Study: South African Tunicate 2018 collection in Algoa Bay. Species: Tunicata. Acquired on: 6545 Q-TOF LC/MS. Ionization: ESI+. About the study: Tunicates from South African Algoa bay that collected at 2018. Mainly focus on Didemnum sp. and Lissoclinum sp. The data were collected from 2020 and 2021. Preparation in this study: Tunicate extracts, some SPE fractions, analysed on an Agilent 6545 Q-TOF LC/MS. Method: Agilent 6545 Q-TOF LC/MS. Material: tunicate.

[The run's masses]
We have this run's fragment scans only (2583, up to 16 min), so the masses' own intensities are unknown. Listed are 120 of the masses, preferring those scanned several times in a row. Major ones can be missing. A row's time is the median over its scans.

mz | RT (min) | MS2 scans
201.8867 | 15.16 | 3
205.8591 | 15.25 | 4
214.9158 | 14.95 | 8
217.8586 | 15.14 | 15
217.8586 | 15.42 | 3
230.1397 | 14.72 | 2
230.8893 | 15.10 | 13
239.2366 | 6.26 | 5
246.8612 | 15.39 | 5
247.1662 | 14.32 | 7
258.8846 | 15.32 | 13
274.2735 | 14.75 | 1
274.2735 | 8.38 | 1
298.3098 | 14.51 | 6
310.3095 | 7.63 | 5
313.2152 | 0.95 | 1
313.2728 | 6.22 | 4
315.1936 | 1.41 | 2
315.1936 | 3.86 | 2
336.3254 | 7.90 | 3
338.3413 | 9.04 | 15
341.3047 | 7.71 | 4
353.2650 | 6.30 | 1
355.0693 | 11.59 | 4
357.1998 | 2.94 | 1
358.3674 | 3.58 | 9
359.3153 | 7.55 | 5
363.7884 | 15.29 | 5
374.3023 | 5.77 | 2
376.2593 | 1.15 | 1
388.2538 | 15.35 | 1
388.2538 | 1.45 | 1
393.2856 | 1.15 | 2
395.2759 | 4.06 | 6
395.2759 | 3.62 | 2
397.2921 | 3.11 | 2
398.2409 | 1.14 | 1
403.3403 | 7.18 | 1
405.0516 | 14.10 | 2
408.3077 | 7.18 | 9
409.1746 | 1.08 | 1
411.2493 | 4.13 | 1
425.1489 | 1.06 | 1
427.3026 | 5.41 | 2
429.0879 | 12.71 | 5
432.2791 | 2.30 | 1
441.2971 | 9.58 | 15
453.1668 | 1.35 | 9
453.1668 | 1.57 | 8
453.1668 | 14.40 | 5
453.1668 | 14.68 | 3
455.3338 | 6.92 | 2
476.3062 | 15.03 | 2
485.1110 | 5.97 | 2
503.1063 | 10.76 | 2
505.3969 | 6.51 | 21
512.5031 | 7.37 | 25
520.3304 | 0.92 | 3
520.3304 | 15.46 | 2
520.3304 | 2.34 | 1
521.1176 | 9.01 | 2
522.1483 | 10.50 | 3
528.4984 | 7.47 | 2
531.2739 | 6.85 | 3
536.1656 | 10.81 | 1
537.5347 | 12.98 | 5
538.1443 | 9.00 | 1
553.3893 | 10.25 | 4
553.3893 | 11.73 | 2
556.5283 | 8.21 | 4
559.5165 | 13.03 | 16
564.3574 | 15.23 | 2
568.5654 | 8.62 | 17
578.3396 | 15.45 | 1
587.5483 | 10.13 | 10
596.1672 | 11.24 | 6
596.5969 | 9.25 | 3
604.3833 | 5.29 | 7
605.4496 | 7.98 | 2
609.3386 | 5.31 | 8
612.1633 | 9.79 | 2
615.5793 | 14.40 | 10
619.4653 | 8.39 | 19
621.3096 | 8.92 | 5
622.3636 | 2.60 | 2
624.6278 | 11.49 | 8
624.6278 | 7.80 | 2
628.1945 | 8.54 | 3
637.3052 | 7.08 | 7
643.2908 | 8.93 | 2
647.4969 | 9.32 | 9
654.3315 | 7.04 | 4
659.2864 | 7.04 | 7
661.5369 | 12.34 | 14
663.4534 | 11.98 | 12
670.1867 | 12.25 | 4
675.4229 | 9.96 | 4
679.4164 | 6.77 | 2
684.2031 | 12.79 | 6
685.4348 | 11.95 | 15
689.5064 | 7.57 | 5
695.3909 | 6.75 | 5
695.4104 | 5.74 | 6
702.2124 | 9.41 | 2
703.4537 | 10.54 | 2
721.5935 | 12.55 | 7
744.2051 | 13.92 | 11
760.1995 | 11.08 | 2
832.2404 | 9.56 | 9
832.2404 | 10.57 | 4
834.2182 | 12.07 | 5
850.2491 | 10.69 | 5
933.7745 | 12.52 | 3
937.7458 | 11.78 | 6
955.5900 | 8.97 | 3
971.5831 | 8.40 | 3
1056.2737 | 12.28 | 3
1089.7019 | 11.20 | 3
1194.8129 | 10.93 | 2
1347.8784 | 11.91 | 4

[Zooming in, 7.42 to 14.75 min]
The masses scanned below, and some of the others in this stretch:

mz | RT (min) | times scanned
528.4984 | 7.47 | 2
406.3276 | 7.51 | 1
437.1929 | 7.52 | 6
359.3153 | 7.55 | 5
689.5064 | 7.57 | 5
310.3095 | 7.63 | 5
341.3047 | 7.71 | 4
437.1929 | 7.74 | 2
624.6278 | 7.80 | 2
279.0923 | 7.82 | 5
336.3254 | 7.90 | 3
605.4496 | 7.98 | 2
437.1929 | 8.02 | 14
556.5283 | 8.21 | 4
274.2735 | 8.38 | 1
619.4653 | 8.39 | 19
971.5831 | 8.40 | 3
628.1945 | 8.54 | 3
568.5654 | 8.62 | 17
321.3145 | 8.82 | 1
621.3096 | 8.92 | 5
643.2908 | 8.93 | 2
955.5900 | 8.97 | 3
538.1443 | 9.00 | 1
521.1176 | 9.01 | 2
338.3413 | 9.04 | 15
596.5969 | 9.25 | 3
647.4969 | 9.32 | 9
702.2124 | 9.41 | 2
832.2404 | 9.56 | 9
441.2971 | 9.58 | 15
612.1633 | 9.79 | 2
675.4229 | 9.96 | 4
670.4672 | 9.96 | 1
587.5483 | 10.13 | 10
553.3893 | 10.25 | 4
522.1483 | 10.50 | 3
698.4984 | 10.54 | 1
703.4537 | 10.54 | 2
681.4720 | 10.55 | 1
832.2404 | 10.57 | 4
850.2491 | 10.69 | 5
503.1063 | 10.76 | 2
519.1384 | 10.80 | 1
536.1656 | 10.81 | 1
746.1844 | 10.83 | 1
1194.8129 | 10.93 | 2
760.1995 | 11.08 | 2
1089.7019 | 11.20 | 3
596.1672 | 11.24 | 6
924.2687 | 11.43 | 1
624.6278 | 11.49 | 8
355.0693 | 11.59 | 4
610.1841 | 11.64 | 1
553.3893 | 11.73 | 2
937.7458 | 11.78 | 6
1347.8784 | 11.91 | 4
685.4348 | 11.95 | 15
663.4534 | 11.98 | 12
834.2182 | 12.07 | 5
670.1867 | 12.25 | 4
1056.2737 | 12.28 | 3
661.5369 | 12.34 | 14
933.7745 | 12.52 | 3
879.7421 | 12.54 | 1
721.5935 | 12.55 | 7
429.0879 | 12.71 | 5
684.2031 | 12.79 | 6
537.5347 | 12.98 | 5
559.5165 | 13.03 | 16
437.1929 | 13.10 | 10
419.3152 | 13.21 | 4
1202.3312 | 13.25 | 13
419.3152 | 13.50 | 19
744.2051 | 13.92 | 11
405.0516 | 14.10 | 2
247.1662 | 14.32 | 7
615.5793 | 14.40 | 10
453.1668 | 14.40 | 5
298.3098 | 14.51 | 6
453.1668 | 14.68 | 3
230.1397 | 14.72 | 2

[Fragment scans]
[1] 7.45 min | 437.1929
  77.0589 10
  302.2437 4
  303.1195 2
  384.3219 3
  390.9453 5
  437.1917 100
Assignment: Ion formula probably C24H30NaO6+. This scan alone may not settle the call.

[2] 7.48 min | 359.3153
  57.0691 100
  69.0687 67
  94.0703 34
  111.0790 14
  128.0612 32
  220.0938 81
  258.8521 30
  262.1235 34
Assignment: Ion formula probably C21H43O4+.

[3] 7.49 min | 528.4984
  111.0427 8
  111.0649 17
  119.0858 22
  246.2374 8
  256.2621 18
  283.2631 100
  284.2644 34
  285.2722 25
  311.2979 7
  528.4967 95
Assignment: Ion formula probably C32H66NO4+. This scan alone may not settle the call.
Candidates for C32H62O4 [M+NH4]+, with the chance of each: 4-tetradecanoyloxybutyl tetradecanoate, CCCCCCCCCCCCCC(=O)OCCCCOC(=O)CCCCCCCCCCCCC, p=0.07; 16-hexadecanoyloxyhexadecanoic acid, CCCCCCCCCCCCCCCC(=O)OCCCCCCCCCCCCCCCC(=O)O, p=0.03; ethyl 12-dodecanoyloxyoctadecanoate, CCCCCCCCCCCC(=O)OC(CCCCCC)CCCCCCCCCCC(=O)OCC, p=0.03; hexadecanoyl hexadecaneperoxoate, CCCCCCCCCCCCCCCC(=O)OOC(=O)CCCCCCCCCCCCCCC, p=0.03; none of these, p=0.84
Peaks: m/z 119.0858 C9H11+; m/z 256.2621 C16H34NO+; m/z 283.2631 C18H35O2+; m/z 528.4967 C32H66NO4+ (precursor)

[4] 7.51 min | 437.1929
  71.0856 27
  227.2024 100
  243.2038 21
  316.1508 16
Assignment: Ion formula probably C24H30NaO6+. This scan alone may not settle the call.

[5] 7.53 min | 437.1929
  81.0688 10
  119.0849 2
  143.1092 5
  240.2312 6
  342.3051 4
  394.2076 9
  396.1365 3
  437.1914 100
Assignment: Ion formula probably C24H30NaO6+. This scan alone may not settle the call.

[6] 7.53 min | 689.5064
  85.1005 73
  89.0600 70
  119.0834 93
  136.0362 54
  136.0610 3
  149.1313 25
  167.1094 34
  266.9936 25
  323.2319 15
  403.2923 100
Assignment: Small ions: 89.0600 C4H9O2+, 85.1005 C6H13+. Commonly read as 89.0600 (polyethylene glycol unit), though other structures fit. No confident formula. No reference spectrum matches.

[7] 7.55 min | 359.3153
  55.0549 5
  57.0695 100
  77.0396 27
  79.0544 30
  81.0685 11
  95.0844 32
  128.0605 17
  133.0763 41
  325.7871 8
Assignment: Ion formula probably C21H43O4+.
Peaks: m/z 55.0549 C4H7+; m/z 57.0695 C4H9+; m/z 79.0544 C6H7+

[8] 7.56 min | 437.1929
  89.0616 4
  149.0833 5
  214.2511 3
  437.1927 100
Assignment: Ion formula probably C24H30NaO6+. This scan alone may not settle the call.

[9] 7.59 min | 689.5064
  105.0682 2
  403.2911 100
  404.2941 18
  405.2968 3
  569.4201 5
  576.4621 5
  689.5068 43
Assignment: Ranked ion formulas (unconfirmed): C38H70N2NaO7+, score 0.14. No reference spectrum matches.

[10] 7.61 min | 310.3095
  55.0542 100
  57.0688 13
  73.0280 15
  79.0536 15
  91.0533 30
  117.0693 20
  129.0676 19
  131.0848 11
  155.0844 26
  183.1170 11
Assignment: Ion formula probably C20H40NO+. This scan alone may not settle the call.
Peaks: m/z 55.0542 C4H7+; m/z 79.0536 C6H7+; m/z 91.0533 C7H7+

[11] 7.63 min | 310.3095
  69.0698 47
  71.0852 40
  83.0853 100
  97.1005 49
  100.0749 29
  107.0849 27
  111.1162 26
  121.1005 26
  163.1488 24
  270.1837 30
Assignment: C20H40NO+; most likely C20H39NO as [M+H]+. No structure assigned.
Peaks: m/z 69.0698 C5H9+; m/z 71.0852 C5H11+; m/z 83.0853 C6H11+; m/z 97.1005 C7H13+; m/z 100.0749 C5H10NO+; m/z 107.0849 C8H11+; m/z 111.1162 C8H15+; m/z 121.1005 C9H13+; m/z 163.1488 C12H19+

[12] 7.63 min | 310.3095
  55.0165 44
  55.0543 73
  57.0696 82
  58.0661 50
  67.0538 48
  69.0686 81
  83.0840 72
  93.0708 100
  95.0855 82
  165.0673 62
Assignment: Composition C20H40NO+; not identified further. This scan alone may not settle the call.
Peaks: m/z 55.0543 C4H7+; m/z 57.0696 C4H9+; m/z 67.0538 C5H7+; m/z 93.0708 C7H9+; m/z 95.0855 C7H11+

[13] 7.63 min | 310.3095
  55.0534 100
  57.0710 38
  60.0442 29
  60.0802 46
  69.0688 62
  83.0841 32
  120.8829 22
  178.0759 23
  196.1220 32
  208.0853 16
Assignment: Ion formula probably C20H40NO+.

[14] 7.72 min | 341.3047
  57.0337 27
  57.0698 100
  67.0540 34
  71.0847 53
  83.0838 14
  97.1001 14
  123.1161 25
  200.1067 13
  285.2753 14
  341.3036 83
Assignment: Likely the lipid MG 18:0 (C21H42O4, [M+H-H2O]+).
Peaks: m/z 57.0337 C3H5O+; m/z 57.0698 C4H9+; m/z 67.0540 C5H7+; m/z 71.0847 C5H11+; m/z 123.1161 C9H15+; m/z 341.3036 C21H41O3+ (precursor)

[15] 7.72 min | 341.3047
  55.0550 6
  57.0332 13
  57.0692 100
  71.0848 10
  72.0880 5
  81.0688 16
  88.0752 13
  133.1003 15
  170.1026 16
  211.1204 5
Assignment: Composition C21H41O3+; not identified further. This scan alone may not settle the call.
Peaks: m/z 55.0550 C4H7+; m/z 57.0332 C3H5O+; m/z 57.0692 C4H9+; m/z 71.0848 C5H11+; m/z 81.0688 C6H9+; m/z 133.1003 C10H13+

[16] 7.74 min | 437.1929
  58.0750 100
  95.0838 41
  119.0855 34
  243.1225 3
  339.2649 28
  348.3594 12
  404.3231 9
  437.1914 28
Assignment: Ion formula probably C24H30NaO6+. This scan alone may not settle the call. Some main peaks are unassigned, so the spectrum may be mixed.

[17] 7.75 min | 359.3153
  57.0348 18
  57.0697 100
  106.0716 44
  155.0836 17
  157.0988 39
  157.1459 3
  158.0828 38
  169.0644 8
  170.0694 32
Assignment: Ion formula probably C21H43O4+. Some main peaks are unassigned, so the spectrum may be mixed.

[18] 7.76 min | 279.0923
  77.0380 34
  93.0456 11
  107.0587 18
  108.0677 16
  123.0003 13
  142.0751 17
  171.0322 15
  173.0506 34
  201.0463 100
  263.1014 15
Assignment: Likely Triphenylphosphine oxide, O=P(c1ccccc1)(c1ccccc1)c1ccccc1 (C18H15OP, [M+H]+). Likely class: Benzene and substituted derivatives.
Candidates for C18H15OP [M+H]+, with the chance of each: Triphenylphosphine oxide, O=P(c1ccccc1)(c1ccccc1)c1ccccc1, p=0.87; none of these, p=0.13
Peaks: m/z 123.0003 C6H4OP+; m/z 201.0463 C12H10OP+ (*P(=O)(c1ccccc1)c1ccccc1)

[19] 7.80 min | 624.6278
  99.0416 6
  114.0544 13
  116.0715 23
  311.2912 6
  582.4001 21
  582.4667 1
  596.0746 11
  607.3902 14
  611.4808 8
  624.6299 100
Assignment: Ion formula probably C40H82NO3+. This scan alone may not settle the call.

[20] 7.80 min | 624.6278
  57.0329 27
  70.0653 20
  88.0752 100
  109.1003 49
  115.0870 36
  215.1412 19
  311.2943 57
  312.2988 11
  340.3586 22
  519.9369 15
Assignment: Ion formula probably C40H82NO3+.
Candidates for C40H81NO3 [M+H]+, with the chance of each: 2-[2-hydroxyethyl(octadecyl)amino]ethyl octadecanoate, CCCCCCCCCCCCCCCCCCN(CCO)CCOC(=O)CCCCCCCCCCCCCCCCC, p=0.17; none of these, p=0.83
Peaks: m/z 57.0329 C3H5O+; m/z 70.0653 C4H8N+; m/z 88.0752 C4H10NO+; m/z 109.1003 C8H13+; m/z 311.2943 C20H39O2+; m/z 340.3586 C22H46NO+

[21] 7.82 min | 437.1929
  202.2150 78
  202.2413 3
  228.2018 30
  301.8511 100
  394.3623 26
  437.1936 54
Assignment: Ion formula probably C24H30NaO6+. This scan alone may not settle the call. Some main peaks are unassigned, so the spectrum may be mixed.

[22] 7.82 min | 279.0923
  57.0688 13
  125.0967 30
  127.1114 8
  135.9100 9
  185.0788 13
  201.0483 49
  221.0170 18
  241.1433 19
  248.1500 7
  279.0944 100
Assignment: Ion formula probably C18H16OP+.

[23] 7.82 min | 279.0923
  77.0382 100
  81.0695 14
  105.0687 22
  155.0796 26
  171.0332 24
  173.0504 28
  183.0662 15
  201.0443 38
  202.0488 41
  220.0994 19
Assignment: Composition C18H16OP+; not identified further.

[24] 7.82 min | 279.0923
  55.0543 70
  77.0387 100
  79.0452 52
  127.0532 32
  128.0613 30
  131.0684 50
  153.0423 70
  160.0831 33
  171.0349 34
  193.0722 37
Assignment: Composition C18H16OP+; not identified further. This scan alone may not settle the call.

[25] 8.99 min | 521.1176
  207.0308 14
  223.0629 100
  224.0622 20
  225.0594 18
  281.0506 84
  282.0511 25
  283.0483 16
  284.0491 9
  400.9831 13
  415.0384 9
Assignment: Likely siloxane background ion.

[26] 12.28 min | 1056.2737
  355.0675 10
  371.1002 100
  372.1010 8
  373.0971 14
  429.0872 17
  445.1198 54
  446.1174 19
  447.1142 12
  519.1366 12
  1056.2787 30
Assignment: Likely siloxane background ion. This scan alone may not settle the call.

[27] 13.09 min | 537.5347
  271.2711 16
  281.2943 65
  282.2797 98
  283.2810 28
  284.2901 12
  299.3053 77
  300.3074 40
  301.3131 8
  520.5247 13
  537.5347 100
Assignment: C34H69N2O2+; most likely C34H68N2O2 as [M+H]+. No structure assigned. This scan alone may not settle the call.
Candidates for C34H68N2O2 [M+H]+, with the chance of each: N-[2-(hexadecanoylamino)ethyl]hexadecanamide, CCCCCCCCCCCCCCCC(=O)NCCNC(=O)CCCCCCCCCCCCCCC, p=0.45; none of these, p=0.55
Peaks: m/z 281.2943 C18H37N2+; m/z 282.2797 C18H36NO+; m/z 299.3053 C18H39N2O+; m/z 537.5347 C34H69N2O2+ (precursor)

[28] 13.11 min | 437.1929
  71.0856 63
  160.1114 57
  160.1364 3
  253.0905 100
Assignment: Ion formula probably C24H30NaO6+. This scan alone may not settle the call. Some main peaks are unassigned, so the spectrum may be mixed.

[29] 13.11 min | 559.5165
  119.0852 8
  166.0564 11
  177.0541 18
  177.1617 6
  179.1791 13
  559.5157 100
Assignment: Elutes with scan 27, and together they fit one molecule, C34H68N2O2, as [M+H]+ there and [M+Na]+ here. So this ion is probably C34H68N2NaO2+.

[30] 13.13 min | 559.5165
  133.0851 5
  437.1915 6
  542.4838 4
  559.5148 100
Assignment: Appears at about the same time as scan 27, and the two masses fit one molecule, C34H68N2O2, as [M+H]+ there and [M+Na]+ here. So this ion is probably C34H68N2NaO2+.

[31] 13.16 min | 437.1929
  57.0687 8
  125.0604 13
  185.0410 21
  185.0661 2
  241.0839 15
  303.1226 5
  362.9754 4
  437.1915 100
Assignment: Tentatively Eplerenone, COC(=O)C1CC2=CC(=O)CCC2(C)C23OC2CC2(C)C(CCC24CCC(=O)O4)C13 or a related isomer (C24H30O6, [M+Na]+). This scan alone may not settle the call.
Candidates for C24H30O6 [M+Na]+, with the chance of each: Eplerenone, COC(=O)C1CC2=CC(=O)CCC2(C)C23OC2CC2(C)C(CCC24CCC(=O)O4)C13, p=0.31; Myrtucommulone B, CC(C)C(=O)c1c(O)cc(O)c2c1OC1=C(C(=O)C(C)(C)C(=O)C1(C)C)C2C(C)C, p=0.04; none of these, p=0.65
Peaks: m/z 125.0604 C7H9O2+; m/z 185.0410 C6H10NaO5+; m/z 241.0839 C13H14NaO3+; m/z 303.1226 C17H19O5+; m/z 437.1915 C24H30NaO6+ (precursor)

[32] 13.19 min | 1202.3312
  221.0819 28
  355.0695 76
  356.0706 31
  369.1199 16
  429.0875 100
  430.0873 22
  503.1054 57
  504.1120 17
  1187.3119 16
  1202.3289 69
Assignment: Likely siloxane background ion.

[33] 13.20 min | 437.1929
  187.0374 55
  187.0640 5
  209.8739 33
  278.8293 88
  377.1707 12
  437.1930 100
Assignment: Composition C24H30NaO6+; not identified further. This scan alone may not settle the call.

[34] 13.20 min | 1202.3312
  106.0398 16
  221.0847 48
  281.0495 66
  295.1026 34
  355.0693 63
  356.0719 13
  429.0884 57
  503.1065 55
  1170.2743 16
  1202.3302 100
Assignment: Small ions: 106.0398 C5H4N3+. No confident formula. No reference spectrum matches.

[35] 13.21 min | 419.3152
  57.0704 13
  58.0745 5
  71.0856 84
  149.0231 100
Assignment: Tentatively Diisononyl phthalate, CC(C)CCCCCCOC(=O)c1ccccc1C(=O)OCCCCCCC(C)C or a related isomer (C26H42O4, [M+H]+). Likely class: Benzene and substituted derivatives.
Peaks: m/z 57.0704 C4H9+; m/z 71.0856 C5H11+; m/z 149.0231 C8H5O3+

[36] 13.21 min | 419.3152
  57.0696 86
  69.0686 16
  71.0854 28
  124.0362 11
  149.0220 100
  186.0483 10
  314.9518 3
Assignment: Composition C26H43O4+; not identified further. This scan alone may not settle the call.

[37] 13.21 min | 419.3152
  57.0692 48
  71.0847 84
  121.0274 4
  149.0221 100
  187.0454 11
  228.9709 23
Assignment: Composition C26H43O4+; not identified further. This scan alone may not settle the call.

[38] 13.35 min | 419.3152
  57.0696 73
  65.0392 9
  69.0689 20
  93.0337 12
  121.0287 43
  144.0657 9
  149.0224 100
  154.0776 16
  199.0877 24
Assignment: C26H43O4+; most likely C26H42O4 as [M+H]+. No structure assigned. Likely class: Benzene and substituted derivatives.
Candidates for C26H42O4 [M+H]+, with the chance of each: Diisononyl phthalate, CC(C)CCCCCCOC(=O)c1ccccc1C(=O)OCCCCCCC(C)C, p=0.25; Bis(3,5,5-trimethylhexyl) phthalate, CC(CCOC(=O)c1ccccc1C(=O)OCCC(C)CC(C)(C)C)CC(C)(C)C, p=0.09; CC(C)CCCCCCCCOC(=O)c1ccccc1C(=O)OCCCCC(C)C, p=0.09; CC(C)CCCCCCCOC(=O)c1ccccc1C(=O)OCCCCCC(C)C, p=0.07; Octyl decyl phthalate, CCCCCCCCCCOC(=O)c1ccccc1C(=O)OCCCCCCCC, p=0.05; none of these, p=0.45
Peaks: m/z 57.0696 C4H9+; m/z 65.0392 C5H5+; m/z 69.0689 C5H9+; m/z 93.0337 C6H5O+; m/z 121.0287 C7H5O2+; m/z 149.0224 C8H5O3+; m/z 154.0776 C12H10+•

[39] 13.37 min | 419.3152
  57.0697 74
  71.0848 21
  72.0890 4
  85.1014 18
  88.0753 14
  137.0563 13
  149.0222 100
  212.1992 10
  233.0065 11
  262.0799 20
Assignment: Composition C26H43O4+; not identified further. This scan alone may not settle the call.

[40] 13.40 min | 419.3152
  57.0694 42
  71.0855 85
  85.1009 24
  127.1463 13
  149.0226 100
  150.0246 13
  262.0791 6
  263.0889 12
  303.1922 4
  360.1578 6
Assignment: Ranked ion formulas (unconfirmed): C26H43O4+, score 0.80. Top candidate: [M+H]+ of C26H42O4. Under C26H43O4+: assigned ions: 149.0226 C8H5O3+, 85.1009 C6H13+, 71.0855 C5H11+, 57.0694 C4H9+. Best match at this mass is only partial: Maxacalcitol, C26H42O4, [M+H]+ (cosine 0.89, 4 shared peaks).

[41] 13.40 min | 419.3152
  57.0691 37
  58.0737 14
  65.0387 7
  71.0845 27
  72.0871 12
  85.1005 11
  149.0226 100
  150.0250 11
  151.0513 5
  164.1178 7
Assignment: C26H43O4+; most likely C26H42O4 as [M+H]+. No structure assigned. Likely class: Benzene and substituted derivatives. This scan alone may not settle the call.
Peaks: m/z 57.0691 C4H9+; m/z 65.0387 C5H5+; m/z 71.0845 C5H11+; m/z 85.1005 C6H13+; m/z 149.0226 C8H5O3+

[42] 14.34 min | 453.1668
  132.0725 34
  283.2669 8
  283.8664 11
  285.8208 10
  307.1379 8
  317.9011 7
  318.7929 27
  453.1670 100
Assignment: Ion formula probably C24H30KO6+. This scan alone may not settle the call.

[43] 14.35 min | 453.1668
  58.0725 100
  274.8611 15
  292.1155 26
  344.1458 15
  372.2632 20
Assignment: Ion formula probably C24H30KO6+. This scan alone may not settle the call. Some main peaks are unassigned, so the spectrum may be mixed.

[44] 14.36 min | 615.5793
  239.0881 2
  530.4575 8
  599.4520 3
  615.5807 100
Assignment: Ion formula probably C38H76N2NaO2+. Another ion of the same compound would help confirm this.

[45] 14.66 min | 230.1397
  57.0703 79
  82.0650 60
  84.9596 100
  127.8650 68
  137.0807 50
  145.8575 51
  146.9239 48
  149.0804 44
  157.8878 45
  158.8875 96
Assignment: Ion formula probably C12H16N5+. The call may need more than this one scan. Some main peaks are unassigned, so the spectrum may be mixed.

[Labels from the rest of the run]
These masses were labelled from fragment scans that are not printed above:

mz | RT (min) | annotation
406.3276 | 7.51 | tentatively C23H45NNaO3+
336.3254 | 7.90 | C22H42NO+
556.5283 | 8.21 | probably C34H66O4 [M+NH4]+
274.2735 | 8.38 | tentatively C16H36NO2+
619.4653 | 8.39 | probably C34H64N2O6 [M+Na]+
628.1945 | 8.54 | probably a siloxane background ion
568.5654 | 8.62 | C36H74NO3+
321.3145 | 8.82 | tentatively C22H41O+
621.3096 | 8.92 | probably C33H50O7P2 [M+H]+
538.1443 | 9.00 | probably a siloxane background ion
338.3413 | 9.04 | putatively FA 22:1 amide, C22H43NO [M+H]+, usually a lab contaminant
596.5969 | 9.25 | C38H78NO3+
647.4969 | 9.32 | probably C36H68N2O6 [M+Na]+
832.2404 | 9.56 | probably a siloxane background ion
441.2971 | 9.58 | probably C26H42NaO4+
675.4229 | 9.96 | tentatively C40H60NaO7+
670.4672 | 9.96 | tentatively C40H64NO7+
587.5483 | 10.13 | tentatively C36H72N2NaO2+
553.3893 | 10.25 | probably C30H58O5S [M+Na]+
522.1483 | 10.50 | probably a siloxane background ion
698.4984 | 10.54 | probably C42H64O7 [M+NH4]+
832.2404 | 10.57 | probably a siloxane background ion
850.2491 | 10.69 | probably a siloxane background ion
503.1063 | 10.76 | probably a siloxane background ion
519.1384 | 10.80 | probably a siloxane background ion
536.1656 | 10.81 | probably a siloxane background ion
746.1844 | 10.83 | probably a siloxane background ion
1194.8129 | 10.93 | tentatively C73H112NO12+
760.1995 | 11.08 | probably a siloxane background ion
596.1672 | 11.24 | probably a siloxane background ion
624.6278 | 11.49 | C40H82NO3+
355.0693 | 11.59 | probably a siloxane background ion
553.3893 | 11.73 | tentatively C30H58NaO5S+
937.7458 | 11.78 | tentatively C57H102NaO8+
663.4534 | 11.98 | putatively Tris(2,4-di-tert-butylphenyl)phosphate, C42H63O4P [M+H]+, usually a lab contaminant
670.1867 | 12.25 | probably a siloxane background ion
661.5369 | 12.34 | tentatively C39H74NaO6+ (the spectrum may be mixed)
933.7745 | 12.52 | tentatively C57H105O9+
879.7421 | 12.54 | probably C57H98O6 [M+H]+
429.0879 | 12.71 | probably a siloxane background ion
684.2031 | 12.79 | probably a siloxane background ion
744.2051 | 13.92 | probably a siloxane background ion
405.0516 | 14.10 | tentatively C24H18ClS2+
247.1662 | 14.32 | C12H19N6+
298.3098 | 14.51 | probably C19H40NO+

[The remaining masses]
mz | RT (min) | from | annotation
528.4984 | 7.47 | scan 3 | tentatively C32H66NO4+
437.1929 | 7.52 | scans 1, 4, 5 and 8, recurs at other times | tentatively C24H30NaO6+ (perhaps background, or a peak's tail)
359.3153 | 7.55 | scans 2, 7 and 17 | tentatively C21H43O4+
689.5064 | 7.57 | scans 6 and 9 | unknown
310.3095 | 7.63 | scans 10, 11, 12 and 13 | probably C20H39NO [M+H]+
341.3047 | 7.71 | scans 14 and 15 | likely MG 18:0, C21H42O4 [M+H-H2O]+
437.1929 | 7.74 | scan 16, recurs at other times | tentatively C24H30NaO6+ (the spectrum may be mixed) (perhaps background, or a peak's tail)
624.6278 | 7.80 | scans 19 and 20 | tentatively C40H82NO3+
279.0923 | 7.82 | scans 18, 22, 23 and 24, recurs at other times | likely Triphenylphosphine oxide, C18H15OP [M+H]+, usually a lab contaminant (perhaps background, or a peak's tail)
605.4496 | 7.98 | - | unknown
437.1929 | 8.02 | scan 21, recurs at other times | tentatively C24H30NaO6+ (the spectrum may be mixed) (perhaps background, or a peak's tail)
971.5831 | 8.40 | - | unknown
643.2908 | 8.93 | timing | probably [M+Na]+ of the molecule that gives 621.3096 (C33H50O7P2)
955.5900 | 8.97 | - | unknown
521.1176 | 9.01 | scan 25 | probably a siloxane background ion
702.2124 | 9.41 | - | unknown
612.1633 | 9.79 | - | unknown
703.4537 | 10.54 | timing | probably [M+Na]+ of the molecule that gives 698.4984 (C42H64O7)
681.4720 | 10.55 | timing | probably [M+H]+ of the molecule that gives 698.4984 (C42H64O7)
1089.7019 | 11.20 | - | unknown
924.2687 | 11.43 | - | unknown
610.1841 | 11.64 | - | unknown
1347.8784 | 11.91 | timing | probably [2M+Na]+ of the molecule that gives 663.4534 (putatively Tris(2,4-di-tert-butylphenyl)phosphate), usually a lab contaminant
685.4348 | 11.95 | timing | probably [M+Na]+ of the molecule that gives 663.4534 (putatively Tris(2,4-di-tert-butylphenyl)phosphate), usually a lab contaminant
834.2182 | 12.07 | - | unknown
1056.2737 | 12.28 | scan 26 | probably a siloxane background ion
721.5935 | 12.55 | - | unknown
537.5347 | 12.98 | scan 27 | probably C34H68N2O2 [M+H]+
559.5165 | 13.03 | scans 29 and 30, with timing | probably [M+Na]+ of the molecule that gives 537.5347 (C34H68N2O2)
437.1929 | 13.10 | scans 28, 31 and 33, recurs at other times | tentatively Eplerenone or an isomer, C24H30O6 [M+Na]+ (perhaps background, or a peak's tail)
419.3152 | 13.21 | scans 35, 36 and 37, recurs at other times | tentatively Diisononyl phthalate or an isomer, C26H42O4 [M+H]+, usually a lab contaminant (perhaps background, or a peak's tail)
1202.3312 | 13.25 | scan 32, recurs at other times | probably a siloxane background ion (perhaps background, or a peak's tail)
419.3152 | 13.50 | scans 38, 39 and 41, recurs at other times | probably C26H42O4 [M+H]+ (perhaps background, or a peak's tail)
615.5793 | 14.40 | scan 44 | tentatively C38H76N2NaO2+
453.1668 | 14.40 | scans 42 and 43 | tentatively C24H30KO6+
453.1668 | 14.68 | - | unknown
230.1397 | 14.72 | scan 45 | tentatively C12H16N5+ (the spectrum may be mixed)

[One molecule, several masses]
- At 8.92 min, 2 masses probably come from one molecule, C33H50O7P2: 621.3096 [M+H]+ and 643.2908 [M+Na]+.
- At 10.54 min, 3 masses probably come from one molecule, C42H64O7: 698.4984 [M+NH4]+, 681.4720 [M+H]+ and 703.4537 [M+Na]+.
- At 11.98 min, 3 masses probably come from one molecule, putatively Tris(2,4-di-tert-butylphenyl)phosphate (C42H63O4P), usually a lab contaminant: 663.4534 [M+H]+, 685.4348 [M+Na]+ and 1347.8784 [2M+Na]+.
- At 12.98 min, 2 masses probably come from one molecule, C34H68N2O2: 537.5347 [M+H]+ and 559.5165 [M+Na]+.